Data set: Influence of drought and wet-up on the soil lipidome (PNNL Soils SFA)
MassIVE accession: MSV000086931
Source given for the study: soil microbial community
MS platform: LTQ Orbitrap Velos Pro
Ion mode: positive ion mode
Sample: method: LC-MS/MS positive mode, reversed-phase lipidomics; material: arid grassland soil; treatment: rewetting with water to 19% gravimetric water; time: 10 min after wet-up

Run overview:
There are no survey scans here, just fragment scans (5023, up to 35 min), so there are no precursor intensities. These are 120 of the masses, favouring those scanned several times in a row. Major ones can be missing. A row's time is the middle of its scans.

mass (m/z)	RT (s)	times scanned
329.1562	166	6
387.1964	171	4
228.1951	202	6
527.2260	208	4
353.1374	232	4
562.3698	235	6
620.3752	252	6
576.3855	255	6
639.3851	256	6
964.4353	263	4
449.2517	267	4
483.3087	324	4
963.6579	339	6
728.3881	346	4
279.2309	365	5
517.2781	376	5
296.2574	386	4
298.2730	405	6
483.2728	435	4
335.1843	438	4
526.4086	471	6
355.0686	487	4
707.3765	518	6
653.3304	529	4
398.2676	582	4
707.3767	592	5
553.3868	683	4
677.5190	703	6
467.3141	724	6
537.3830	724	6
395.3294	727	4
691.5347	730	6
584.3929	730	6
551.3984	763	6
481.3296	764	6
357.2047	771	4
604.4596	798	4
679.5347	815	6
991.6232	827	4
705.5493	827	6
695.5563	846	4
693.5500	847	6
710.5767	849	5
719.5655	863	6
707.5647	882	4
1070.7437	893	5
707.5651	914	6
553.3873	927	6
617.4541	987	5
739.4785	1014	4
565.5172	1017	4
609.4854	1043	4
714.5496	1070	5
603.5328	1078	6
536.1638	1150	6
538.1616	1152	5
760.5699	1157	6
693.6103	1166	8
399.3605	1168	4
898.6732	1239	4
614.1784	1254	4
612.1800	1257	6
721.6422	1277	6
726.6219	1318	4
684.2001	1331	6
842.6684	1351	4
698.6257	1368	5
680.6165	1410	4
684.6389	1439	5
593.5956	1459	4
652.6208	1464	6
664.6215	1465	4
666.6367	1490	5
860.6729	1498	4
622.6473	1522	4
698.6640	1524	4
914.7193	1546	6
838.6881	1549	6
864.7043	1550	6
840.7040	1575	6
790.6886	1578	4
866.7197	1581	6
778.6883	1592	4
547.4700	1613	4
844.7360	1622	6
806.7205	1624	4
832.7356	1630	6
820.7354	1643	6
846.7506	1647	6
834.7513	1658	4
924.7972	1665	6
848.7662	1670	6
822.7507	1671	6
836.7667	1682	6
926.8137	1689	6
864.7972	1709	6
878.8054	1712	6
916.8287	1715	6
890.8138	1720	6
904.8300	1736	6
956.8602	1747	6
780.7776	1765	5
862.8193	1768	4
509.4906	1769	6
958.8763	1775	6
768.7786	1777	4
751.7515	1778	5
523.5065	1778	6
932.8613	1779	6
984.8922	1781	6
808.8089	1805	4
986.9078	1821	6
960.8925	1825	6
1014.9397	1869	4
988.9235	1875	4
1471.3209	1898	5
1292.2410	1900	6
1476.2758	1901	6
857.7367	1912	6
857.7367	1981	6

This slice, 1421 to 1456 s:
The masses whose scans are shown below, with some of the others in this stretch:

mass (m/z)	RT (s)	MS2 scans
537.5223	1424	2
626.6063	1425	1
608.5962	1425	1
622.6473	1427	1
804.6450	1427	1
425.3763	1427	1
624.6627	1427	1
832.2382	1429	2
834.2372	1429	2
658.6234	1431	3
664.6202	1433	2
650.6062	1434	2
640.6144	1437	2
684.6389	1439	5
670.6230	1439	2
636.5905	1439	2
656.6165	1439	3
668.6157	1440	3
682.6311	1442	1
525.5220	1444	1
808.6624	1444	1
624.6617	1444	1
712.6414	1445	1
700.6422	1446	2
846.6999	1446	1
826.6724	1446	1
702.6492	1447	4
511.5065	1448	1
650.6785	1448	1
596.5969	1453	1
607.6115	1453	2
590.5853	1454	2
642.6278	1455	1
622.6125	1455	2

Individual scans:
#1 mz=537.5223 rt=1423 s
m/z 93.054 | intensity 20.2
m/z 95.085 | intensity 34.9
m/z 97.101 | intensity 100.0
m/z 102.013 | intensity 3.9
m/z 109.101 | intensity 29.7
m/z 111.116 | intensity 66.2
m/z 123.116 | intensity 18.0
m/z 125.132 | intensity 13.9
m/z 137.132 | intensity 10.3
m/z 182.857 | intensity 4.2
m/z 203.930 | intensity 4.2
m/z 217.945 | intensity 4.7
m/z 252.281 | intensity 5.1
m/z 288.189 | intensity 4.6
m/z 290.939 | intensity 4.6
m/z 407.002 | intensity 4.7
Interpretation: C35H69O3+; most likely C35H68O3 as [M+H]+. No structure assigned. Estimated probability 0.82.
Fragment ions:
93.054 = C3H9O3+
95.085 = C7H11+
97.101 = C7H13+
109.101 = C8H13+
111.116 = C8H15+
123.116 = C9H15+
125.132 = C9H17+
137.132 = C10H17+

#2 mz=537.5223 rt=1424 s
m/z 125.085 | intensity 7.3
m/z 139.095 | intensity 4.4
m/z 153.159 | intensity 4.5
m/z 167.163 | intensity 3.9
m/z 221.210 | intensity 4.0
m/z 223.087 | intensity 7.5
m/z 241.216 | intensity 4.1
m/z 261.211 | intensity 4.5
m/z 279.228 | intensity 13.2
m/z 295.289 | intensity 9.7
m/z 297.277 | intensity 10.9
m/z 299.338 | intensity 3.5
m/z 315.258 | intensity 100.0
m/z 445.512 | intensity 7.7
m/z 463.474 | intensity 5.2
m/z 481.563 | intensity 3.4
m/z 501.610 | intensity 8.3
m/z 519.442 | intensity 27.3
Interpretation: Tentative composition C35H69O3+. A better scan would help confirm this. Some main peaks are unassigned, so the spectrum may be mixed.

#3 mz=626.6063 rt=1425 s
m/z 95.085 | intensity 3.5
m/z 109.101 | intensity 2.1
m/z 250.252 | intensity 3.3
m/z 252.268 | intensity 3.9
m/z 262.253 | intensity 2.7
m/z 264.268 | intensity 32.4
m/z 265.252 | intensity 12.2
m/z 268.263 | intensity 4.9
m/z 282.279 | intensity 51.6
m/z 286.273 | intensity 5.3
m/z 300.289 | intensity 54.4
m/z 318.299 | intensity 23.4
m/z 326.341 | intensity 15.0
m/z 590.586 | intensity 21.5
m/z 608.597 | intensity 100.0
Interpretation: A weak lead: Cer 39:0;O3, C39H79NO4, [M+H]+. Estimated probability 0.61.
Fragment ions:
264.268 = C18H34N+
265.252 = C18H33O+
268.263 = C17H34NO+
282.279 = C18H36NO+
286.273 = C17H36NO2+
300.289 = C18H38NO2+
318.299 = C18H40NO3+
326.341 = C21H44NO+
590.586 = C39H76NO2+ (2 H2O lost)
608.597 = C39H78NO3+ (H2O lost)

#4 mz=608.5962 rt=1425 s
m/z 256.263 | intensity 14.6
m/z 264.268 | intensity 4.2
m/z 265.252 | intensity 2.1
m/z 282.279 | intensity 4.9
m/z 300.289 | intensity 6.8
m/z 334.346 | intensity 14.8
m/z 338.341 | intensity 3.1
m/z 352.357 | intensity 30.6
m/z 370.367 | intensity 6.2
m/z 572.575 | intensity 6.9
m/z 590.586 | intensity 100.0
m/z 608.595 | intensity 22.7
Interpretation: Appears at about the same time as scan 3, and together they fit one molecule, C39H79NO4, as [M+H]+ there and [M+H-H2O]+ here. That would make the ion C39H78NO3+.
Fragment ions:
256.263 = C16H34NO+
264.268 = C18H34N+
282.279 = C18H36NO+
300.289 = C18H38NO2+
334.346 = C23H44N+
352.357 = C23H46NO+
370.367 = C23H48NO2+
572.575 = C39H74NO+ (2 H2O lost)
590.586 = C39H76NO2+ (H2O lost)
608.595 = C39H78NO3+ precursor

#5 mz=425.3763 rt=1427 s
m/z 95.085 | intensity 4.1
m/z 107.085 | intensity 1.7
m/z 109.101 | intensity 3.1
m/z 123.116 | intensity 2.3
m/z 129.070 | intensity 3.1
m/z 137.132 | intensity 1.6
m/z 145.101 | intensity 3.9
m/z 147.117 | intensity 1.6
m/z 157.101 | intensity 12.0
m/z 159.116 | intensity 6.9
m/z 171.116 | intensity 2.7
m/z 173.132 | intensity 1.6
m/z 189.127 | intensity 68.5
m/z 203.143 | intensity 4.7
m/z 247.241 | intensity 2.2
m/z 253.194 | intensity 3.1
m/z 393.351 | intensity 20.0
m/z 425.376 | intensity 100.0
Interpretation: The ion is C30H49O+. Estimated probability 0.99. Class: Steroids and steroid derivatives.
Fragment ions:
95.085 = C7H11+
109.101 = C8H13+
129.070 = C10H9+
145.101 = C11H13+
157.101 = C12H13+
159.116 = C12H15+
189.127 = C13H17O+
203.143 = C14H19O+
253.194 = C19H25+
393.351 = C29H45+ (CH4O lost)
425.376 = C30H49O+ precursor

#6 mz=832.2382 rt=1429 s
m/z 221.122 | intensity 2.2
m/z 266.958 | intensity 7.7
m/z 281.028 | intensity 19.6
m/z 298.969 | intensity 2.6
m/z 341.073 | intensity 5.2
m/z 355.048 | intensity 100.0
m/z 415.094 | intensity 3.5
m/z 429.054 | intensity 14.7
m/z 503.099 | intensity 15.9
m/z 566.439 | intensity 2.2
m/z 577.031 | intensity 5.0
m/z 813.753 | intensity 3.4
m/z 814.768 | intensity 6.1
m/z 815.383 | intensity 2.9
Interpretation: Reads as siloxane background ion. A better scan would help confirm this. Estimated probability 0.93.

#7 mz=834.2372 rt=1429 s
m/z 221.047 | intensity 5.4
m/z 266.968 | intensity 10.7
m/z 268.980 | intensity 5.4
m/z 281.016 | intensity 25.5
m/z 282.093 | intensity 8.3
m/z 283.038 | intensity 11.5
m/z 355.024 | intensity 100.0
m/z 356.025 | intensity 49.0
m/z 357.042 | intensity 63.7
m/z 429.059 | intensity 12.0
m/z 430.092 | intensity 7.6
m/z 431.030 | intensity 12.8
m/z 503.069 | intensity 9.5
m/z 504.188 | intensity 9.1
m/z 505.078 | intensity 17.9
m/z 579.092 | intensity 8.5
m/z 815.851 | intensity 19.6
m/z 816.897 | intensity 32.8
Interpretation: Reads as siloxane background ion. A better scan would help confirm this. Estimated probability 0.93.

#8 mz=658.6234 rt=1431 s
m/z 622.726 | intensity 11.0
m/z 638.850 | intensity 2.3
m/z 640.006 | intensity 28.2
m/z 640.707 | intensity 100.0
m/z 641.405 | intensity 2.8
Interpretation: The ion is C40H82NO5+. The selected precursor is its M+2 isotope peak.

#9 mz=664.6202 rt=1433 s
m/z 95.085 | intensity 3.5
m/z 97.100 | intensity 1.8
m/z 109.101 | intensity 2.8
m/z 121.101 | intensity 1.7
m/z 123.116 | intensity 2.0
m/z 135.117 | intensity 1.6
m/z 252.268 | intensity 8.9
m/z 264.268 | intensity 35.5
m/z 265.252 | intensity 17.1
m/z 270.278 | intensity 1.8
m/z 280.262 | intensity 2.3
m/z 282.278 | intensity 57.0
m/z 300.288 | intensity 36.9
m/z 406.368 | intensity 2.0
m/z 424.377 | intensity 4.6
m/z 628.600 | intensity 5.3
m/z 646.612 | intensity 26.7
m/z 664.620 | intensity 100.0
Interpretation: The ion is C42H82NO4+. Estimated probability 1.00.
Fragment ions:
95.085 = C7H11+
109.101 = C8H13+
252.268 = C17H34N+
264.268 = C18H34N+
265.252 = C18H33O+
282.278 = C18H36NO+
300.288 = C18H38NO2+
424.377 = C26H50NO3+
628.600 = C42H78NO2+ (2 H2O lost)
646.612 = C42H80NO3+ (H2O lost)
664.620 = C42H82NO4+ precursor

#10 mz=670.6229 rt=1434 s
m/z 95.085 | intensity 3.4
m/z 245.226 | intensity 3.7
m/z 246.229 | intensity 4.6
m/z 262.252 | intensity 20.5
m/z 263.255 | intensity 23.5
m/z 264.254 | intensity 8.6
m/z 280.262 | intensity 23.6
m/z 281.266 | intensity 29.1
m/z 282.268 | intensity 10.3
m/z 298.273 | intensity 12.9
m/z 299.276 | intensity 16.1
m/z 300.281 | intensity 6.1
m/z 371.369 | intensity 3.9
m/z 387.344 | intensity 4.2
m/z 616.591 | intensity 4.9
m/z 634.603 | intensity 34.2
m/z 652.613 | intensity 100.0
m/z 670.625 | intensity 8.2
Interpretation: The ion is C41H82NO5+. The selected precursor is its M+2 isotope peak.

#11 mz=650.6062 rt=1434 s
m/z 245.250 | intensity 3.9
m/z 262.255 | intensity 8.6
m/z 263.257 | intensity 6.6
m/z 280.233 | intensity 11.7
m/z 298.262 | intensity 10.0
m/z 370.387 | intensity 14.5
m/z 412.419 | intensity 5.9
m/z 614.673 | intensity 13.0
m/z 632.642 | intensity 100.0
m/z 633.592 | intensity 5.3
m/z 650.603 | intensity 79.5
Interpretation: The ion is C41H80NO4+. A better scan would help confirm this. Some main peaks are unassigned, so the spectrum may be mixed.

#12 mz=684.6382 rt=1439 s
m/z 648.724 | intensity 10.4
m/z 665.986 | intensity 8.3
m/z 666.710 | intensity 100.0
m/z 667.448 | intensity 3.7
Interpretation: The ion is C42H84NO5+. The selected precursor is its M+2 isotope peak.

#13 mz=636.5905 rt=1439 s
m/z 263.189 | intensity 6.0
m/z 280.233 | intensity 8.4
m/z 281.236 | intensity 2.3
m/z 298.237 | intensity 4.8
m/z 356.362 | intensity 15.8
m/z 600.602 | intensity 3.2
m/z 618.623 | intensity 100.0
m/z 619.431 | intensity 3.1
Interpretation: The ion is C40H78NO4+. A better scan would help confirm this. Some main peaks are unassigned, so the spectrum may be mixed.

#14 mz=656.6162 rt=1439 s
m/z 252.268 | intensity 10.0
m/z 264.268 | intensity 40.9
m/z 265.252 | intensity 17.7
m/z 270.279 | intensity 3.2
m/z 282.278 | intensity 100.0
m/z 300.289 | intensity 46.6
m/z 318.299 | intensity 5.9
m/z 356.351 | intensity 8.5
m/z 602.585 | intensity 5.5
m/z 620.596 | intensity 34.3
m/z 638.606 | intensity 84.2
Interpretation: A weak lead: Cer 40:0;O4, C40H81NO5, [M+H]+. Estimated probability 0.55.
Fragment ions:
252.268 = C17H34N+
264.268 = C18H34N+
265.252 = C18H33O+
282.278 = C18H36NO+
300.289 = C18H38NO2+
318.299 = C18H40NO3+
356.351 = C22H46NO2+
602.585 = C40H76NO2+ (3 H2O lost)
620.596 = C40H78NO3+ (2 H2O lost)
638.606 = C40H80NO4+ (H2O lost)

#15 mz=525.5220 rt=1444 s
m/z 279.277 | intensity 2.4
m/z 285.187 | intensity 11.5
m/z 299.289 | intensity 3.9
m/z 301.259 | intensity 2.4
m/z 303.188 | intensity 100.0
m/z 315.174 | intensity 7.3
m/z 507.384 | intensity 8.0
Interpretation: The ion is C34H69O3+. A better scan would help confirm this. Some main peaks are unassigned, so the spectrum may be mixed.

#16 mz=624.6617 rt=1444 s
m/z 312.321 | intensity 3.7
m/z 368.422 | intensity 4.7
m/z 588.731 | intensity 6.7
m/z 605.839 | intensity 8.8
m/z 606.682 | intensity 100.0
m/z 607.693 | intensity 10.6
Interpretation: Reads as inorganic or metal-containing ion. A better scan would help confirm this. Estimated probability 0.78.

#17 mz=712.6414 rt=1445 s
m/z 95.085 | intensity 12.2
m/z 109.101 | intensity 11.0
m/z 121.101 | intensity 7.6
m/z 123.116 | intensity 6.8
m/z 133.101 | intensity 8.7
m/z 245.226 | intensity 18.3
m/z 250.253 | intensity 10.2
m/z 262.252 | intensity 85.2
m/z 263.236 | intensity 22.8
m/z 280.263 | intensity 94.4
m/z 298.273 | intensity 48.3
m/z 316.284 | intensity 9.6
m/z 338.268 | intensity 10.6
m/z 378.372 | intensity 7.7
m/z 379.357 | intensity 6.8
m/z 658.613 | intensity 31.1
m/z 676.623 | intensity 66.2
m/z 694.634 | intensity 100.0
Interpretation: A weak lead: Cer 43:1;O5, C43H85NO6, [M+H]+. Estimated probability 0.79.
Fragment ions:
95.085 = C7H11+
109.101 = C8H13+
121.101 = C9H13+
123.116 = C9H15+
133.101 = C10H13+
245.226 = C18H29+
250.253 = C17H32N+
262.252 = C18H32N+
263.236 = C18H31O+
280.263 = C18H34NO+
298.273 = C18H36NO2+
316.284 = C18H38NO3+
338.268 = C20H36NO3+
378.372 = C25H48NO+
379.357 = C25H47O2+
658.613 = C43H80NO3+ (3 H2O lost)
676.623 = C43H82NO4+ (2 H2O lost)
694.634 = C43H84NO5+ (H2O lost)

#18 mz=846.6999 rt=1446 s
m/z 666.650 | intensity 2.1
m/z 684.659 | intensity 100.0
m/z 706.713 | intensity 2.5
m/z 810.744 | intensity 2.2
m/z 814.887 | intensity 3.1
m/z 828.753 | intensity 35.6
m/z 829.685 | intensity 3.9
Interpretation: Tentative composition C48H96NO10+. A better scan would help confirm this. Estimated probability 0.72.

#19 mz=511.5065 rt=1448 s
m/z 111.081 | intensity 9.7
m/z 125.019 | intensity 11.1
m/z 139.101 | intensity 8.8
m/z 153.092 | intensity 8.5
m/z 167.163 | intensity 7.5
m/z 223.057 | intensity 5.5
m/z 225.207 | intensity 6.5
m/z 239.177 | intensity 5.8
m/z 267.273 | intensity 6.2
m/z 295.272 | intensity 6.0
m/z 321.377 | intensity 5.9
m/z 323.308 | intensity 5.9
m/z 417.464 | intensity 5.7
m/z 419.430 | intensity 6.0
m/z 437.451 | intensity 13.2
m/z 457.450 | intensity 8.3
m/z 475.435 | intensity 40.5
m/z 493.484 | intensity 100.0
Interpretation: The ion is C33H67O3+. A better scan would help confirm this.

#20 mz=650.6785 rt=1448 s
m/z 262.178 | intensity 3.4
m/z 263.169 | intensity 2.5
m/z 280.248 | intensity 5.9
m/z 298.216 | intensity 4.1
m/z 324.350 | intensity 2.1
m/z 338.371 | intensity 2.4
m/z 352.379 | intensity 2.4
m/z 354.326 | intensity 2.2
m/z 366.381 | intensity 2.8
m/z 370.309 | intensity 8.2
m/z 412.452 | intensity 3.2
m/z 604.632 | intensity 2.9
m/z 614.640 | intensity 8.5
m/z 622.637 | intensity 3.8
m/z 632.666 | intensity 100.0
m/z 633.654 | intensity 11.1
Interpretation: Tentative composition C43H88NO2+. Estimated probability 0.86.
Fragment ions:
632.666 = C43H86NO+ (H2O lost)
633.654 = C43H85O2+ (NH3 lost)

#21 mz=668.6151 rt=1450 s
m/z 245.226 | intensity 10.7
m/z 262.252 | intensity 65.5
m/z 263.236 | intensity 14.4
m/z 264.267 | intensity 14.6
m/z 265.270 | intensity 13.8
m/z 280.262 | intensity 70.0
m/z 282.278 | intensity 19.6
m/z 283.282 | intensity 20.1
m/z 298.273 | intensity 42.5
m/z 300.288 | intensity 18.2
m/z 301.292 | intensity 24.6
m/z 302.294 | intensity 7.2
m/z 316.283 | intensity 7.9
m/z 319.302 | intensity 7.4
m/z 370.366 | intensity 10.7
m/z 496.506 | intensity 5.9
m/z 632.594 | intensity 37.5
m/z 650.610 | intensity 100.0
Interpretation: Tentative composition C41H82NO5+. Estimated probability 0.80.
Fragment ions:
245.226 = C18H29+
262.252 = C18H32N+
263.236 = C18H31O+
264.267 = C18H34N+
280.262 = C18H34NO+
282.278 = C18H36NO+
298.273 = C18H36NO2+
300.288 = C18H38NO2+
316.283 = C18H38NO3+
370.366 = C23H48NO2+
496.506 = C32H66NO2+
632.594 = C41H78NO3+ (2 H2O lost)

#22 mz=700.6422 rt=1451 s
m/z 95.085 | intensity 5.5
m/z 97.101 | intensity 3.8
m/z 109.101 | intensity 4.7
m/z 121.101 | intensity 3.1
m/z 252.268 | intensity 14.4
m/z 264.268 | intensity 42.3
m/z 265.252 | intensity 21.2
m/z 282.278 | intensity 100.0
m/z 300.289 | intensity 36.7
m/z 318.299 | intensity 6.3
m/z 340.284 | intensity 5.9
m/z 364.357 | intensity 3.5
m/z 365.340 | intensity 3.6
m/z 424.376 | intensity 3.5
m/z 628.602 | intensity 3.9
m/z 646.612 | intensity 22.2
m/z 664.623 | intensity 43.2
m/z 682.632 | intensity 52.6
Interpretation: C42H86NO6+; most likely C42H85NO6 as [M+H]+. No structure assigned. Estimated probability 0.99. Class: Sphingolipids.
Fragment ions:
95.085 = C7H11+
109.101 = C8H13+
252.268 = C17H34N+
264.268 = C18H34N+
265.252 = C18H33O+
282.278 = C18H36NO+
300.289 = C18H38NO2+
318.299 = C18H40NO3+
340.284 = C20H38NO3+
646.612 = C42H80NO3+ (3 H2O lost)
664.623 = C42H82NO4+ (2 H2O lost)
682.632 = C42H84NO5+ (H2O lost)

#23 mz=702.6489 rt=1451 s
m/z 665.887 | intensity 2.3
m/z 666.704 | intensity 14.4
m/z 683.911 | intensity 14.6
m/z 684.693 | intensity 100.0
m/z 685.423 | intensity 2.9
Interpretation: The ion is C42H86NO6+. The selected precursor is its M+2 isotope peak.

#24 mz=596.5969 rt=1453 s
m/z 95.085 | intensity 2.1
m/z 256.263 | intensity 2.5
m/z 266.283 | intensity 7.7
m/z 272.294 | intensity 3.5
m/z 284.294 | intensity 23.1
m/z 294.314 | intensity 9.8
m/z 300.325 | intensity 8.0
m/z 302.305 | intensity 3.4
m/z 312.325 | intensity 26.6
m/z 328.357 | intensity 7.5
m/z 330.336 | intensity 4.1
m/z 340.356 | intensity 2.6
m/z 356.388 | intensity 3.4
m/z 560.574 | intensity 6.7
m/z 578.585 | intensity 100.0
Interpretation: Probably Cer 38:0;O2, C38H77NO3, as [M+H]+. Estimated probability 0.76.
Fragment ions:
266.283 = C18H36N+
284.294 = C18H38NO+
294.314 = C20H40N+
300.325 = C19H42NO+
312.325 = C20H42NO+
328.357 = C21H46NO+
330.336 = C20H44NO2+
560.574 = C38H74NO+ (2 H2O lost)
578.585 = C38H76NO2+ (H2O lost)

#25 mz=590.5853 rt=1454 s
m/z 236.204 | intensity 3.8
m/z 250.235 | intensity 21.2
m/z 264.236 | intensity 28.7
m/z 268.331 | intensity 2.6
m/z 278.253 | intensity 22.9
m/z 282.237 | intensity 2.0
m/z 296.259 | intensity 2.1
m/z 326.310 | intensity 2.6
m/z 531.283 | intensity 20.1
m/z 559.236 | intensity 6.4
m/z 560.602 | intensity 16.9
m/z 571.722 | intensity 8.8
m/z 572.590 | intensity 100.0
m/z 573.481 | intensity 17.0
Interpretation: The ion is C39H76NO2+. A better scan would help confirm this. Some main peaks are unassigned, so the spectrum may be mixed.

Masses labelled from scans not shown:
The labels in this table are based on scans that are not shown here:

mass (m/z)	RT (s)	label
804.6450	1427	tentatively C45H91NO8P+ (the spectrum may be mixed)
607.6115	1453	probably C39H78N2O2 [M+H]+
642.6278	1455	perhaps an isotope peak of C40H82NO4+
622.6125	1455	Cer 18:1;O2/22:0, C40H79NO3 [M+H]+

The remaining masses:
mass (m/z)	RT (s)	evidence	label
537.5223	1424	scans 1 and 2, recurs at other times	probably C35H68O3 [M+H]+ (perhaps background, or a peak's tail)
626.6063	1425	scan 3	tentatively Cer 39:0;O3, C39H79NO4 [M+H]+
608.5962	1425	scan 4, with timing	probably [M+H-H2O]+ of the molecule that gives 626.6063 (tentatively Cer 39:0;O3)
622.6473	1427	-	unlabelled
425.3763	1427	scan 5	C30H49O+
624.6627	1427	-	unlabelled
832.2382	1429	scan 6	probably a siloxane background ion
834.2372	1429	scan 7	probably a siloxane background ion
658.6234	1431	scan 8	perhaps an isotope peak of C40H82NO5+
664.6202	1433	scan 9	C42H82NO4+
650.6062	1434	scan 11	probably C41H80NO4+ (the spectrum may be mixed)
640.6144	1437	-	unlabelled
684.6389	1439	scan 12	perhaps an isotope peak of C42H84NO5+
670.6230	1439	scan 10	perhaps an isotope peak of C41H82NO5+
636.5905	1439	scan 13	probably C40H78NO4+ (the spectrum may be mixed)
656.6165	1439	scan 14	tentatively Cer 40:0;O4, C40H81NO5 [M+H]+
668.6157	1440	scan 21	tentatively C41H82NO5+
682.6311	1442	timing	probably [M+H-H2O]+ of the molecule that gives 700.6422 (C42H85NO6)
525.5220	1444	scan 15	probably C34H69O3+ (the spectrum may be mixed)
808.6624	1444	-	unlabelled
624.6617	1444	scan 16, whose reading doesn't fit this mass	unlabelled
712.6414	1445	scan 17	tentatively Cer 43:1;O5, C43H85NO6 [M+H]+
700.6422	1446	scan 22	probably C42H85NO6 [M+H]+
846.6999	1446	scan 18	tentatively C48H96NO10+
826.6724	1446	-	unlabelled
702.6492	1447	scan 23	perhaps an isotope peak of C42H86NO6+
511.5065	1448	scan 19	probably C33H67O3+
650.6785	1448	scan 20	tentatively C43H88NO2+
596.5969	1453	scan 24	likely Cer 38:0;O2, C38H77NO3 [M+H]+
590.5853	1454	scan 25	probably C39H76NO2+ (the spectrum may be mixed)

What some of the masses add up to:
- At 1425 s, 2 masses probably come from one molecule, tentatively Cer 39:0;O3 (C39H79NO4): 626.6063 [M+H]+ and 608.5962 [M+H-H2O]+.
- At 1446 s, 2 masses probably come from one molecule, C42H85NO6: 700.6422 [M+H]+ and 682.6311 [M+H-H2O]+.